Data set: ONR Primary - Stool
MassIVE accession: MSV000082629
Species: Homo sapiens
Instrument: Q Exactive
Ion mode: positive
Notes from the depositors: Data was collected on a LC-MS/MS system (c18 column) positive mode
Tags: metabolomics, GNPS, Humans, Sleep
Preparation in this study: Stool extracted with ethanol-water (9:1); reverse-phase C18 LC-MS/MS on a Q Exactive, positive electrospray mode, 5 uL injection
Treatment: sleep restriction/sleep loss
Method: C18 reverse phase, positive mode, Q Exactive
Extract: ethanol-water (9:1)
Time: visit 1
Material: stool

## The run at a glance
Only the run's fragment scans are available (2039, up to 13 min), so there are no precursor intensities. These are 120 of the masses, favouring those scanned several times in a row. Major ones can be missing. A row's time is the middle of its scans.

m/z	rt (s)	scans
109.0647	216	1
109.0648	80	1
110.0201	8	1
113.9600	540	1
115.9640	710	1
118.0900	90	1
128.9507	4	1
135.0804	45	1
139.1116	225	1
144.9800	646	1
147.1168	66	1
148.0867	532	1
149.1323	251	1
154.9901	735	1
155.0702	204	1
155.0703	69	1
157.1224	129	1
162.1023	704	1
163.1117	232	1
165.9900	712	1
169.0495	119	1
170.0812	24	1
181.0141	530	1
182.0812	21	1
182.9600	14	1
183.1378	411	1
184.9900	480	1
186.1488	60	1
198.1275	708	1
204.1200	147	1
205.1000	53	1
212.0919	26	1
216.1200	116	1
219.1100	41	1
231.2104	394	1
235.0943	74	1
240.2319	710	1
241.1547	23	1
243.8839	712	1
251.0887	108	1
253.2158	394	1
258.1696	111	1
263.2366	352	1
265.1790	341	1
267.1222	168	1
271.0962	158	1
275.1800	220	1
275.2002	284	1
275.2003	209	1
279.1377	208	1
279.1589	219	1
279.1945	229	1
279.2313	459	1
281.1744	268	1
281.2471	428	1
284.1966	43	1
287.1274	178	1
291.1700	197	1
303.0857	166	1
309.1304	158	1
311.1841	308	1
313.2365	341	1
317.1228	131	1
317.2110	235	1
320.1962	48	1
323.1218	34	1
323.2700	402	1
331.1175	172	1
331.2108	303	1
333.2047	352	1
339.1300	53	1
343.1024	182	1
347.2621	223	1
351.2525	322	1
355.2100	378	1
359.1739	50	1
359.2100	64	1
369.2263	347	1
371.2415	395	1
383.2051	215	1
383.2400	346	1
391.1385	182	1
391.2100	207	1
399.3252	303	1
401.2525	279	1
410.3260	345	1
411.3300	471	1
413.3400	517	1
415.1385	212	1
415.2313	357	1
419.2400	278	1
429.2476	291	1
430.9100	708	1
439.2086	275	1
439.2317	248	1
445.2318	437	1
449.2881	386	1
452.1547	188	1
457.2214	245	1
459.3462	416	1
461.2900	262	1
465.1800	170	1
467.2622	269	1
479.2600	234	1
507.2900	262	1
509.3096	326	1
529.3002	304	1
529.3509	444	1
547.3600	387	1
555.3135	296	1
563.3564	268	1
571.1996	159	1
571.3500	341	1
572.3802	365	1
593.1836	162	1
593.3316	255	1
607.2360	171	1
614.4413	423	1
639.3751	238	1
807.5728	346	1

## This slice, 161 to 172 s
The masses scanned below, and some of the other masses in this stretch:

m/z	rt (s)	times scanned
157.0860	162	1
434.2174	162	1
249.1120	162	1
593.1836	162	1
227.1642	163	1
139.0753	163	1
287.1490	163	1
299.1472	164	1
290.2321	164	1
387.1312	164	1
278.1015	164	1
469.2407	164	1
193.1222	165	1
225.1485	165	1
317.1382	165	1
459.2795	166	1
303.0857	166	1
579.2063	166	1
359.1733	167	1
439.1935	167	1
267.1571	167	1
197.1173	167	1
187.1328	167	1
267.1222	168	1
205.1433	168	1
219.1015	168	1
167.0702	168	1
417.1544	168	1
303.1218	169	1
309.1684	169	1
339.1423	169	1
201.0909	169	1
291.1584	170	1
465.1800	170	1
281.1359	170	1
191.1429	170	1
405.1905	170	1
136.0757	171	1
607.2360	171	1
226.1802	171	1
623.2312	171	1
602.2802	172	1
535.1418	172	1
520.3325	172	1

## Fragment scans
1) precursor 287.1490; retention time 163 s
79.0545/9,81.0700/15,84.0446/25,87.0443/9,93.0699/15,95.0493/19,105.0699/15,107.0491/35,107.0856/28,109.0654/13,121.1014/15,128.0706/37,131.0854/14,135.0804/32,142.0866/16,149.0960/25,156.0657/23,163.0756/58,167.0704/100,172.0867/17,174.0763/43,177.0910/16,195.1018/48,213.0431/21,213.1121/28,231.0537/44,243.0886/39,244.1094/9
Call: Losses from the precursor: C6H12O6 to 107.0856. Small ions: 172.0867 C10H10N3+, 142.0866 C7H12NO2+, 128.0706 C6H10NO2+, 109.0654 C7H9O+, 107.0856 C8H11+, 107.0491 C7H7O+, 105.0699 C8H9+, 95.0493 C6H7O+, 93.0699 C7H9+, 87.0443 C4H7O2+, 84.0446 C4H6NO+, 81.0700 C6H9+, 79.0545 C6H7+.

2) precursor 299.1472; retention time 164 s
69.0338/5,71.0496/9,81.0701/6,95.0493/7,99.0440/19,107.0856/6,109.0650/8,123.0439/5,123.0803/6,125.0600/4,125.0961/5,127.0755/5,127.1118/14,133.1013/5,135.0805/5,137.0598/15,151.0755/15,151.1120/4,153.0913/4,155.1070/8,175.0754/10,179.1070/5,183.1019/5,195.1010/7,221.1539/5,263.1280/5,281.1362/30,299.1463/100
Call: Best ion formula, uncertain: C13H24NaO6+. This ion alone may not settle the call.
Peaks: m/z 69.0338 C4H5O+; m/z 71.0496 C4H7O+; m/z 81.0701 C6H9+; m/z 95.0493 C6H7O+; m/z 99.0440 C5H7O2+; m/z 107.0856 C8H11+; m/z 109.0650 C7H9O+; m/z 123.0439 C7H7O2+; m/z 125.0600 C7H9O2+; m/z 127.0755 C7H11O2+ (C6H13NaO4 lost); m/z 127.1118 C8H15O+ (C5H9NaO5 lost); m/z 137.0598 C8H9O2+; m/z 151.0755 C9H11O2+; m/z 151.1120 C10H15O+; m/z 153.0913 C9H13O2+; m/z 155.1070 C9H15O2+ (C4H9NaO4 lost); m/z 175.0754 C11H11O2+; m/z 179.1070 C11H15O2+; m/z 183.1019 C10H15O3+; m/z 195.1010 C11H15O3+; m/z 281.1362 C13H22NaO5+ (H2O lost); m/z 299.1463 C13H24NaO6+ precursor

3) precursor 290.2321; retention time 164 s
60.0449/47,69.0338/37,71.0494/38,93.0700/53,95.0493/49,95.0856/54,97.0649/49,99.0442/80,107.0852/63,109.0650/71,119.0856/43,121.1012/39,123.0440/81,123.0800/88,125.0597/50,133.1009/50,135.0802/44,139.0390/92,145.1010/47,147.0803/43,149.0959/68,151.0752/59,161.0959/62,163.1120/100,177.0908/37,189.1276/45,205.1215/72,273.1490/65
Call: Small ions: 71.0494 C4H7O+, 69.0338 C4H5O+, 60.0449 C2H6NO+.

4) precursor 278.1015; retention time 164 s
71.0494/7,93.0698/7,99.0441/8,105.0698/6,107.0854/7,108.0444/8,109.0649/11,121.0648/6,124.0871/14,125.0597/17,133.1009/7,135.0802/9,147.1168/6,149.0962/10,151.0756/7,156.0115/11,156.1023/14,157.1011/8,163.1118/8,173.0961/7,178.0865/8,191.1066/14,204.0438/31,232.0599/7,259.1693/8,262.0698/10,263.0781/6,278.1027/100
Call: Losses from the precursor: C2H6O to 232.0599. Ranked ion formulas (unconfirmed): C14H16NO5+ 0.62. If right, neutral C14H15NO5, [M+H]+. Assuming C14H16NO5+: fragment formulas: 232.0599 C12H10NO4+, 191.1066 C12H15O2+, 178.0865 C10H12NO2+, 173.0961 C12H13O+, 163.1118 C11H15O+, 157.1011 C12H13+, 151.0756 C9H11O2+, 147.1168 C11H15+, 125.0597 C7H9O2+, 121.0648 C8H9O+, 109.0649 C7H9O+, 108.0444 C6H6NO+, 107.0854 C8H11+, 105.0698 C8H9+, 99.0441 C5H7O2+, 93.0698 C7H9+, 71.0494 C4H7O+.

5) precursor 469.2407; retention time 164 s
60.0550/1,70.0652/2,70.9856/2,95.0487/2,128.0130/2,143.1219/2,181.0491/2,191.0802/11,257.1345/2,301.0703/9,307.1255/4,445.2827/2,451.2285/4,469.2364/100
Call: Small ions: 70.0652 C4H8N+.

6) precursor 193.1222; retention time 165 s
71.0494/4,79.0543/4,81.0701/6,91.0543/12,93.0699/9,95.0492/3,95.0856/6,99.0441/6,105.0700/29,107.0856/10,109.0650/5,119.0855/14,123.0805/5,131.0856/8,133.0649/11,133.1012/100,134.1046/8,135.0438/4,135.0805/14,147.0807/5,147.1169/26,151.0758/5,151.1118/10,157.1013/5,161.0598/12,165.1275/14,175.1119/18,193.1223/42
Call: [M+H-H2O]+ of C12H18O3; probably Jasmonic acid, CCC=CCC1C(=O)CCC1CC(=O)O or a near isomer.
Peaks: m/z 81.0701 C6H9+ (C6H8O2 lost); m/z 91.0543 C7H7+ (C5H10O2 lost); m/z 93.0699 C7H9+ (C5H8O2 lost); m/z 95.0856 C7H11+ (C5H6O2 lost); m/z 99.0441 C5H7O2+ (C7H10 lost); m/z 105.0700 C8H9+ (C4H8O2 lost); m/z 107.0856 C8H11+ (C4H6O2 lost); m/z 109.0650 C7H9O+ (C5H8O lost); m/z 119.0855 C9H11+ (C3H6O2 lost); m/z 131.0856 C10H11+ (C2H6O2 lost); m/z 133.0649 C9H9O+ (C3H8O lost); m/z 135.0438 C8H7O2+ (C4H10 lost); m/z 147.0807 C10H11O+ (C2H6O lost); m/z 147.1169 C11H15+ (CH2O2 lost); m/z 151.0758 C9H11O2+ (C3H6 lost); m/z 151.1118 C10H15O+ (C2H2O lost); m/z 157.1013 C12H13+ (2 H2O lost); m/z 165.1275 C11H17O+ (CO lost); m/z 175.1119 C12H15O+ (H2O lost); m/z 193.1223 C12H17O2+ precursor
Structure candidates for C12H18O3 [M+H-H2O]+, most likely first: Jasmonic acid, CCC=CCC1C(=O)CCC1CC(=O)O, p=22%; none of these, p=78%

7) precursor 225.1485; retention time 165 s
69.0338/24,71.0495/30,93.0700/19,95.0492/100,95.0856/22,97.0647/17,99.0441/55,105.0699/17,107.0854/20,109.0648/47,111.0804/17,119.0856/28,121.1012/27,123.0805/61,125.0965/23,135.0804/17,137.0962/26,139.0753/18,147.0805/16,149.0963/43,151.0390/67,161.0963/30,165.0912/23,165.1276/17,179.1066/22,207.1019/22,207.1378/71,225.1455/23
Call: Likely formula C13H20O3 ([M+H]+, ion C13H21O3+).
Peaks: m/z 69.0338 C4H5O+ (C9H16O2 lost); m/z 71.0495 C4H7O+ (C9H14O2 lost); m/z 93.0700 C7H9+ (C6H12O3 lost); m/z 95.0492 C6H7O+ (C7H14O2 lost); m/z 95.0856 C7H11+ (C6H10O3 lost); m/z 97.0647 C6H9O+ (C7H12O2 lost); m/z 99.0441 C5H7O2+ (C8H14O lost); m/z 105.0699 C8H9+ (C5H12O3 lost); m/z 107.0854 C8H11+ (C5H10O3 lost); m/z 109.0648 C7H9O+ (C6H12O2 lost); m/z 111.0804 C7H11O+ (C6H10O2 lost); m/z 119.0856 C9H11+ (C4H10O3 lost); m/z 137.0962 C9H13O+ (C4H8O2 lost); m/z 139.0753 C8H11O2+ (C5H10O lost); m/z 147.0805 C10H11O+; m/z 161.0963 C11H13O+; m/z 165.0912 C10H13O2+ (C3H8O lost); m/z 165.1276 C11H17O+ (C2H4O2 lost); m/z 179.1066 C11H15O2+ (C2H6O lost); m/z 207.1378 C13H19O2+ (H2O lost)

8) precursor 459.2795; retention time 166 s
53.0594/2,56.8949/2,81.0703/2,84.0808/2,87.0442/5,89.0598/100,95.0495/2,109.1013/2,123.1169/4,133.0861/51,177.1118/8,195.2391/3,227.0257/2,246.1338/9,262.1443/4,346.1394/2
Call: Likely decaethylene glycol, OCCOCCOCCOCCOCCOCCOCCOCCOCCOCCO (C20H42O11, [M+H]+). Class: Organooxygen compounds.
Peaks: m/z 87.0442 C4H7O2+; m/z 89.0598 C4H9O2+ from *CCOCCO; m/z 123.1169 C9H15+; m/z 177.1118 C8H17O4+ from *CCOCCOCCOCCO
Structure candidates for C20H42O11 [M+H]+, most likely first: decaethylene glycol, OCCOCCOCCOCCOCCOCCOCCOCCOCCOCCO, p=89%; none of these, p=11%

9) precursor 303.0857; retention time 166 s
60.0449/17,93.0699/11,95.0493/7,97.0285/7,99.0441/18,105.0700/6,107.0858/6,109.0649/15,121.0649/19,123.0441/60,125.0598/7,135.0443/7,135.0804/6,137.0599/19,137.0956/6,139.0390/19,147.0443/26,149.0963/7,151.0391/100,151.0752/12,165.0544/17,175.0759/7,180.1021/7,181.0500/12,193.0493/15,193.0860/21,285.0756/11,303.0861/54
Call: Likely formula C16H14O6 ([M+H]+, ion C16H15O6+).
Peaks: m/z 93.0699 C7H9+; m/z 95.0493 C6H7O+; m/z 97.0285 C5H5O2+; m/z 99.0441 C5H7O2+; m/z 105.0700 C8H9+ (C8H6O6 lost); m/z 107.0858 C8H11+ (C8H4O6 lost); m/z 109.0649 C7H9O+ (C9H6O5 lost); m/z 121.0649 C8H9O+ (C8H6O5 lost); m/z 123.0441 C7H7O2+ (C9H8O4 lost); m/z 125.0598 C7H9O2+ (C9H6O4 lost); m/z 135.0443 C8H7O2+ (C8H8O4 lost); m/z 137.0599 C8H9O2+ (C8H6O4 lost); m/z 139.0390 C7H7O3+ (C9H8O3 lost); m/z 147.0443 C9H7O2+ (C7H8O4 lost); m/z 151.0391 C8H7O3+ (C8H8O3 lost); m/z 151.0752 C9H11O2+ (C7H4O4 lost); m/z 165.0544 C9H9O3+ (C7H6O3 lost); m/z 175.0759 C11H11O2+ (C5H4O4 lost); m/z 181.0500 C9H9O4+ (C7H6O2 lost); m/z 193.0493 C10H9O4+ (C6H6O2 lost); m/z 285.0756 C16H13O5+ (H2O lost); m/z 303.0861 C16H15O6+ precursor
Structure candidates for C16H14O6 [M+H]+, most likely first: spasuberol B, Oc1ccc2c(c1)OCC(c1cc3c(cc1O)OCO3)C2O, p=8%; Peltogynan-4-alpha-ol, Oc1ccc2c(c1)OC1c3cc(O)c(O)cc3COC1C2O, p=4%; none of these, p=88%

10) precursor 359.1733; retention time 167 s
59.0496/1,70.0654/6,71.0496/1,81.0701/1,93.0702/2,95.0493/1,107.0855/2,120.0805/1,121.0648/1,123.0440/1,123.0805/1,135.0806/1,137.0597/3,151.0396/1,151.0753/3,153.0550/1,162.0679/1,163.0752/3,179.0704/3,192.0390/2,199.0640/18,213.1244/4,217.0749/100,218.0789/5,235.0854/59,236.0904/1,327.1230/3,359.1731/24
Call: Reads as metal adduct ion.

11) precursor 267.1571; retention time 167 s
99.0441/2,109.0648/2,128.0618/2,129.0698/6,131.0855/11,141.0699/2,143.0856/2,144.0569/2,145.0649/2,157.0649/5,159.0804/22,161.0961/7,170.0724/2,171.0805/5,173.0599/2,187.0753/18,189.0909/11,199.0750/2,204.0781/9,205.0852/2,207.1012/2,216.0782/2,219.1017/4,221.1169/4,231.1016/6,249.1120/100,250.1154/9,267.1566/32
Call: Small ions: 131.0855 C10H11+.

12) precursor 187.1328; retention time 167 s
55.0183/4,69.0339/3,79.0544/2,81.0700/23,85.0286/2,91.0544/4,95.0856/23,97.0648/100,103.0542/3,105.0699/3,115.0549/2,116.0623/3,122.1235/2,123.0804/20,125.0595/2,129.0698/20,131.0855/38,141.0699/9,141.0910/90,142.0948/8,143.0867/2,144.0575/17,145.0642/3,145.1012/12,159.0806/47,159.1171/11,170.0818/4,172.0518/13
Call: Likely formula C10H18O3 ([M+H]+, ion C10H19O3+).
Peaks: m/z 81.0700 C6H9+ (C4H10O3 lost); m/z 91.0544 C7H7+; m/z 95.0856 C7H11+ (C3H8O3 lost); m/z 97.0648 C6H9O+ (C4H10O2 lost); m/z 141.0910 C8H13O2+ (C2H6O lost)

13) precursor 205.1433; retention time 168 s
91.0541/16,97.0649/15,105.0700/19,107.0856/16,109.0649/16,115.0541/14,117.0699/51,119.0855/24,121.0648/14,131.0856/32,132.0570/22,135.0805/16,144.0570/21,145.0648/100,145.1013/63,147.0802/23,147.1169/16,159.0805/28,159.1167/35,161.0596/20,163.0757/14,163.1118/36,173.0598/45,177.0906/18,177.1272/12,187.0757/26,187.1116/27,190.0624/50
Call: Ion formula C10H21O4+; adduct and structure open. This ion alone may not settle the call. Much of the strong signal is not assigned to this ion.

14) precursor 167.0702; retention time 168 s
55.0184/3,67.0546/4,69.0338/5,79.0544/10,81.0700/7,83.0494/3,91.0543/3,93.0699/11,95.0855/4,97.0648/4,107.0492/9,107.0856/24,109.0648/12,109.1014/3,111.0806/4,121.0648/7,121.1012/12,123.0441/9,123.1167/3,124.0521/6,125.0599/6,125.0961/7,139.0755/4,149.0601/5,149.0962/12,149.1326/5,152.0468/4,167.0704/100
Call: Likely formula C9H10O3 ([M+H]+, ion C9H11O3+).
Peaks: m/z 55.0184 C3H3O+ (C6H8O2 lost); m/z 67.0546 C5H7+ (C4H4O3 lost); m/z 69.0338 C4H5O+ (C5H6O2 lost); m/z 79.0544 C6H7+ (C3H4O3 lost); m/z 81.0700 C6H9+ (C3H2O3 lost); m/z 83.0494 C5H7O+ (C4H4O2 lost); m/z 91.0543 C7H7+ (C2H4O3 lost); m/z 93.0699 C7H9+ (C2H2O3 lost); m/z 95.0855 C7H11+ (C2O3 lost); m/z 97.0648 C6H9O+ (C3H2O2 lost); m/z 107.0492 C7H7O+ (C2H4O2 lost); m/z 109.0648 C7H9O+ (C2H2O2 lost); m/z 111.0806 C7H11O+ (C2O2 lost); m/z 121.0648 C8H9O+ (CH2O2 lost); m/z 123.0441 C7H7O2+ (C2H4O lost); m/z 124.0521 C7H8O2+•; m/z 125.0599 C7H9O2+ (C2H2O lost); m/z 139.0755 C8H11O2+ (CO lost); m/z 149.0601 C9H9O2+ (H2O lost); m/z 152.0468 C8H8O3+•; m/z 167.0704 C9H11O3+ precursor

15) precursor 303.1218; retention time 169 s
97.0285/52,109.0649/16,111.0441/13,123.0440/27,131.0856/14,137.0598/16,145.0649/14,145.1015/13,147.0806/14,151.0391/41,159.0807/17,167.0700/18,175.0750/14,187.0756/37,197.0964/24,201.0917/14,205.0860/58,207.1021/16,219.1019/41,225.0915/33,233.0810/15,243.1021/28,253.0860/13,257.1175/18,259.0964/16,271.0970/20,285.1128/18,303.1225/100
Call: Precursor ion composition C17H19O5+; no structure assigned.
Peaks: m/z 97.0285 C5H5O2+; m/z 109.0649 C7H9O+ (C10H10O4 lost); m/z 111.0441 C6H7O2+ (C11H12O3 lost); m/z 123.0440 C7H7O2+ (C10H12O3 lost); m/z 131.0856 C10H11+ (C7H8O5 lost); m/z 137.0598 C8H9O2+ (C9H10O3 lost); m/z 145.0649 C10H9O+ (C7H10O4 lost); m/z 145.1015 C11H13+ (C6H6O5 lost); m/z 147.0806 C10H11O+ (C7H8O4 lost); m/z 151.0391 C8H7O3+ (C9H12O2 lost); m/z 159.0807 C11H11O+ (C6H8O4 lost); m/z 167.0700 C9H11O3+ (C8H8O2 lost); m/z 175.0750 C11H11O2+ (C6H8O3 lost); m/z 187.0756 C12H11O2+ (C5H8O3 lost); m/z 197.0964 C14H13O+ (C3H6O4 lost); m/z 201.0917 C13H13O2+ (C4H6O3 lost); m/z 205.0860 C12H13O3+ (C5H6O2 lost); m/z 207.1021 C12H15O3+ (C5H4O2 lost); m/z 219.1019 C13H15O3+ (C4H4O2 lost); m/z 225.0915 C15H13O2+ (C2H6O3 lost); m/z 233.0810 C13H13O4+ (C4H6O lost); m/z 243.1021 C15H15O3+ (C2H4O2 lost); m/z 253.0860 C16H13O3+; m/z 257.1175 C16H17O3+ (CH2O2 lost); m/z 259.0964 C15H15O4+ (C2H4O lost); m/z 271.0970 C16H15O4+ (CH4O lost); m/z 285.1128 C17H17O4+ (H2O lost); m/z 303.1225 C17H19O5+ precursor

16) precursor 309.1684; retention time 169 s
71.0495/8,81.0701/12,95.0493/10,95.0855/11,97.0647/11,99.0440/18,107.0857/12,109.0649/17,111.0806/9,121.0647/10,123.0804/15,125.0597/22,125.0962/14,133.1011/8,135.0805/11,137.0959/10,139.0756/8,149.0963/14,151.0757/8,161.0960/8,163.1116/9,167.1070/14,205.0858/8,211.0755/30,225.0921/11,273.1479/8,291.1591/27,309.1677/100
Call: Best ion formula, uncertain: C15H26NaO5+. A better scan would help confirm this.
Peaks: m/z 71.0495 C4H7O+; m/z 81.0701 C6H9+; m/z 95.0493 C6H7O+; m/z 95.0855 C7H11+; m/z 97.0647 C6H9O+; m/z 99.0440 C5H7O2+; m/z 107.0857 C8H11+; m/z 109.0649 C7H9O+; m/z 111.0806 C7H11O+ (C8H15NaO4 lost); m/z 121.0647 C8H9O+; m/z 125.0597 C7H9O2+ (C8H17NaO3 lost); m/z 137.0959 C9H13O+ (C6H13NaO4 lost); m/z 139.0756 C8H11O2+ (C7H15NaO3 lost); m/z 151.0757 C9H11O2+; m/z 161.0960 C11H13O+; m/z 163.1116 C11H15O+; m/z 167.1070 C10H15O2+ (C5H11NaO3 lost); m/z 309.1677 C15H26NaO5+ precursor

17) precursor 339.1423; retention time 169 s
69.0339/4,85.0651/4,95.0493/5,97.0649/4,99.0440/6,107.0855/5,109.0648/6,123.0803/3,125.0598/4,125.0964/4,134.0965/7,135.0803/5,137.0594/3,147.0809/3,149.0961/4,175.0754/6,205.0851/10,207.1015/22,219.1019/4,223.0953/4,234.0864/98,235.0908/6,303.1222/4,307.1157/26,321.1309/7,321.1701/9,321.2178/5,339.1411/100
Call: Best ion formula, uncertain: C15H24NaO7+. A better scan would help confirm this.
Peaks: m/z 69.0339 C4H5O+; m/z 85.0651 C5H9O+; m/z 95.0493 C6H7O+; m/z 97.0649 C6H9O+; m/z 99.0440 C5H7O2+; m/z 107.0855 C8H11+; m/z 109.0648 C7H9O+; m/z 125.0598 C7H9O2+; m/z 175.0754 C11H11O2+; m/z 205.0851 C12H13O3+; m/z 207.1015 C12H15O3+; m/z 219.1019 C13H15O3+; m/z 234.0864 C11H15NaO4+•; m/z 307.1157 C14H20NaO6+ (CH4O lost); m/z 321.1309 C15H22NaO6+ (H2O lost); m/z 339.1411 C15H24NaO7+ precursor

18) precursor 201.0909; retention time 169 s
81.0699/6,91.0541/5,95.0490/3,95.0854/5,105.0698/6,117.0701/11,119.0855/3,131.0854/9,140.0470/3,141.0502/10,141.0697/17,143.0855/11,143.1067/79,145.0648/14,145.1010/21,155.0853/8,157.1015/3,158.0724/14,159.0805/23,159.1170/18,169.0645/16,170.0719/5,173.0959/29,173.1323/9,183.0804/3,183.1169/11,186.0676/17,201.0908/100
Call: Ion formula C13H13O2+; adduct and structure open.
Peaks: m/z 81.0699 C6H9+ (C7H4O2 lost); m/z 91.0541 C7H7+ (C6H6O2 lost); m/z 105.0698 C8H9+ (C5H4O2 lost); m/z 117.0701 C9H9+ (C4H4O2 lost); m/z 131.0854 C10H11+ (C3H2O2 lost); m/z 141.0697 C11H9+ (C2H4O2 lost); m/z 143.0855 C11H11+ (C2H2O2 lost); m/z 145.0648 C10H9O+ (C3H4O lost); m/z 145.1010 C11H13+ (C2O2 lost); m/z 155.0853 C12H11+ (CH2O2 lost); m/z 157.1015 C12H13+ (CO2 lost); m/z 158.0724 C11H10O+•; m/z 159.0805 C11H11O+ (C2H2O lost); m/z 169.0645 C12H9O+ (CH4O lost); m/z 173.0959 C12H13O+ (CO lost); m/z 186.0676 C12H10O2+•; m/z 201.0908 C13H13O2+ precursor

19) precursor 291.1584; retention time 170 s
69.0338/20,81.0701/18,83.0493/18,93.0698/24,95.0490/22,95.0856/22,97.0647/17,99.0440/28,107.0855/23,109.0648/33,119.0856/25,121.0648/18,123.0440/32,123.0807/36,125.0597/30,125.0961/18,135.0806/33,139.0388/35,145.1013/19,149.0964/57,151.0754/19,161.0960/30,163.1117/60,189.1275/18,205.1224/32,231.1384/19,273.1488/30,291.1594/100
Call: Level 4: C17H23O4+.
Peaks: m/z 69.0338 C4H5O+; m/z 81.0701 C6H9+; m/z 83.0493 C5H7O+; m/z 93.0698 C7H9+ (C10H14O4 lost); m/z 95.0490 C6H7O+ (C11H16O3 lost); m/z 95.0856 C7H11+ (C10H12O4 lost); m/z 97.0647 C6H9O+ (C11H14O3 lost); m/z 99.0440 C5H7O2+ (C12H16O2 lost); m/z 107.0855 C8H11+ (C9H12O4 lost); m/z 109.0648 C7H9O+ (C10H14O3 lost); m/z 119.0856 C9H11+ (C8H12O4 lost); m/z 121.0648 C8H9O+ (C9H14O3 lost); m/z 123.0440 C7H7O2+ (C10H16O2 lost); m/z 125.0597 C7H9O2+ (C10H14O2 lost); m/z 139.0388 C7H7O3+ (C10H16O lost); m/z 145.1013 C11H13+ (C6H10O4 lost); m/z 151.0754 C9H11O2+ (C8H12O2 lost); m/z 161.0960 C11H13O+ (C6H10O3 lost); m/z 163.1117 C11H15O+ (C6H8O3 lost); m/z 189.1275 C13H17O+ (C4H6O3 lost); m/z 205.1224 C13H17O2+ (C4H6O2 lost); m/z 231.1384 C15H19O2+ (C2H4O2 lost); m/z 273.1488 C17H21O3+ (H2O lost); m/z 291.1594 C17H23O4+ precursor

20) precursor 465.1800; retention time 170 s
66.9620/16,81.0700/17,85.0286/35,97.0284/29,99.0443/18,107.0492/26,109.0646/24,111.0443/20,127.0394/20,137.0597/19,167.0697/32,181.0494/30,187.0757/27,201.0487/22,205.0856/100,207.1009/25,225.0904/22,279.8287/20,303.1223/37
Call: Small ions: 127.0394 C6H7O3+, 111.0443 C6H7O2+, 107.0492 C7H7O+, 99.0443 C5H7O2+, 97.0284 C5H5O2+, 85.0286 C4H5O2+, 81.0700 C6H9+. Ranked ion formulas (unconfirmed): C21H29N4O6S+ 0.30.

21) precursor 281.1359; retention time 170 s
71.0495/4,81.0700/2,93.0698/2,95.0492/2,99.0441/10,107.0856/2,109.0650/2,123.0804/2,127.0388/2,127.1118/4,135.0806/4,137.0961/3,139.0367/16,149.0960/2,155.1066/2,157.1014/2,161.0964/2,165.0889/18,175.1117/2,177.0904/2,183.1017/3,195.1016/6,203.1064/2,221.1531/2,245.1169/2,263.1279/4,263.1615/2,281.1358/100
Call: Likely formula C13H22O5 ([M+Na]+, ion C13H22NaO5+).
Peaks: m/z 71.0495 C4H7O+; m/z 81.0700 C6H9+; m/z 93.0698 C7H9+ (C6H13NaO5 lost); m/z 95.0492 C6H7O+ (C7H15NaO4 lost); m/z 99.0441 C5H7O2+ (C8H15NaO3 lost); m/z 107.0856 C8H11+ (C5H11NaO5 lost); m/z 109.0650 C7H9O+ (C6H13NaO4 lost); m/z 127.0388 C6H7O3+ (C7H15NaO2 lost); m/z 127.1118 C8H15O+ (C5H7NaO4 lost); m/z 137.0961 C9H13O+ (C4H9NaO4 lost); m/z 139.0367 C5H8NaO3+ (C8H14O2 lost); m/z 155.1066 C9H15O2+ (C4H7NaO3 lost); m/z 157.1014 C12H13+; m/z 161.0964 C11H13O+; m/z 165.0889 C8H14NaO2+ (C5H8O3 lost); m/z 175.1117 C12H15O+; m/z 177.0904 C11H13O2+; m/z 183.1017 C10H15O3+ (C3H7NaO2 lost); m/z 195.1016 C11H15O3+; m/z 203.1064 C13H15O2+; m/z 281.1358 C13H22NaO5+ precursor

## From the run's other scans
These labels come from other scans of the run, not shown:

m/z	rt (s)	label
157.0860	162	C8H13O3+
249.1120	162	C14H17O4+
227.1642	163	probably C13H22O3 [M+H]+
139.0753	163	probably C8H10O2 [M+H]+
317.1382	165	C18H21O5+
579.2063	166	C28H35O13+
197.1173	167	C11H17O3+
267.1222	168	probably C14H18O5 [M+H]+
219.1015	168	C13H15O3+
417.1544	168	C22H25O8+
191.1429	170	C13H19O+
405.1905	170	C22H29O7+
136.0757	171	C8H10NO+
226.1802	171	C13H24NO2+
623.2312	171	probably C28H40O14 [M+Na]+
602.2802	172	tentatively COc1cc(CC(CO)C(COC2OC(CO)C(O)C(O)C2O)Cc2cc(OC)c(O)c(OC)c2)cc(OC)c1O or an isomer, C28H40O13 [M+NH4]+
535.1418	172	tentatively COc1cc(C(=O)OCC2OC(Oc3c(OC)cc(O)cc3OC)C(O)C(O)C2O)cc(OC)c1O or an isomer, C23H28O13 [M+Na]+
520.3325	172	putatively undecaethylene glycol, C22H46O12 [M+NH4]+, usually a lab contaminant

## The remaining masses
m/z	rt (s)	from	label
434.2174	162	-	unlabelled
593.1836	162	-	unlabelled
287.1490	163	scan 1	unlabelled
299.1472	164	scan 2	tentatively C13H24NaO6+
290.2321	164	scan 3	unlabelled
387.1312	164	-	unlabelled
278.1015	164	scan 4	unlabelled
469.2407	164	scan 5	unlabelled
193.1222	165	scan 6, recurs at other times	likely Jasmonic acid or an isomer, C12H18O3 [M+H-H2O]+ (perhaps background, or a peak's tail)
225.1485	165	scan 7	probably C13H20O3 [M+H]+
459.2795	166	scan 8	likely decaethylene glycol, C20H42O11 [M+H]+, usually a lab contaminant
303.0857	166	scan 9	probably C16H14O6 [M+H]+
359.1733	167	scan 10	probably a metal adduct ion
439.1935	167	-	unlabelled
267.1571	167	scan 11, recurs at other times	unlabelled (perhaps background, or a peak's tail)
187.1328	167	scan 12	probably C10H18O3 [M+H]+
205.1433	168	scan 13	probably C10H21O4+ (the spectrum may be mixed)
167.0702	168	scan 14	probably C9H10O3 [M+H]+
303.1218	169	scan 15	C17H19O5+
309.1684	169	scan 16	tentatively C15H26NaO5+
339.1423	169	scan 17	tentatively C15H24NaO7+
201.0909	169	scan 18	C13H13O2+
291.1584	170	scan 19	C17H23O4+
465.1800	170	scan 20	unlabelled
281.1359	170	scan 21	probably C13H22O5 [M+Na]+
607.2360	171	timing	probably [M+Na]+ of the molecule that gives 602.2802 (C28H40O13)

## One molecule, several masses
- At 172 s, 2 masses probably come from one molecule, tentatively COc1cc(CC(CO)C(COC2OC(CO)C(O)C(O)C2O)Cc2cc(OC)c(O)c(OC)c2)cc(OC)c1O or an isomer (C28H40O13): 602.2802 [M+NH4]+ and 607.2360 [M+Na]+.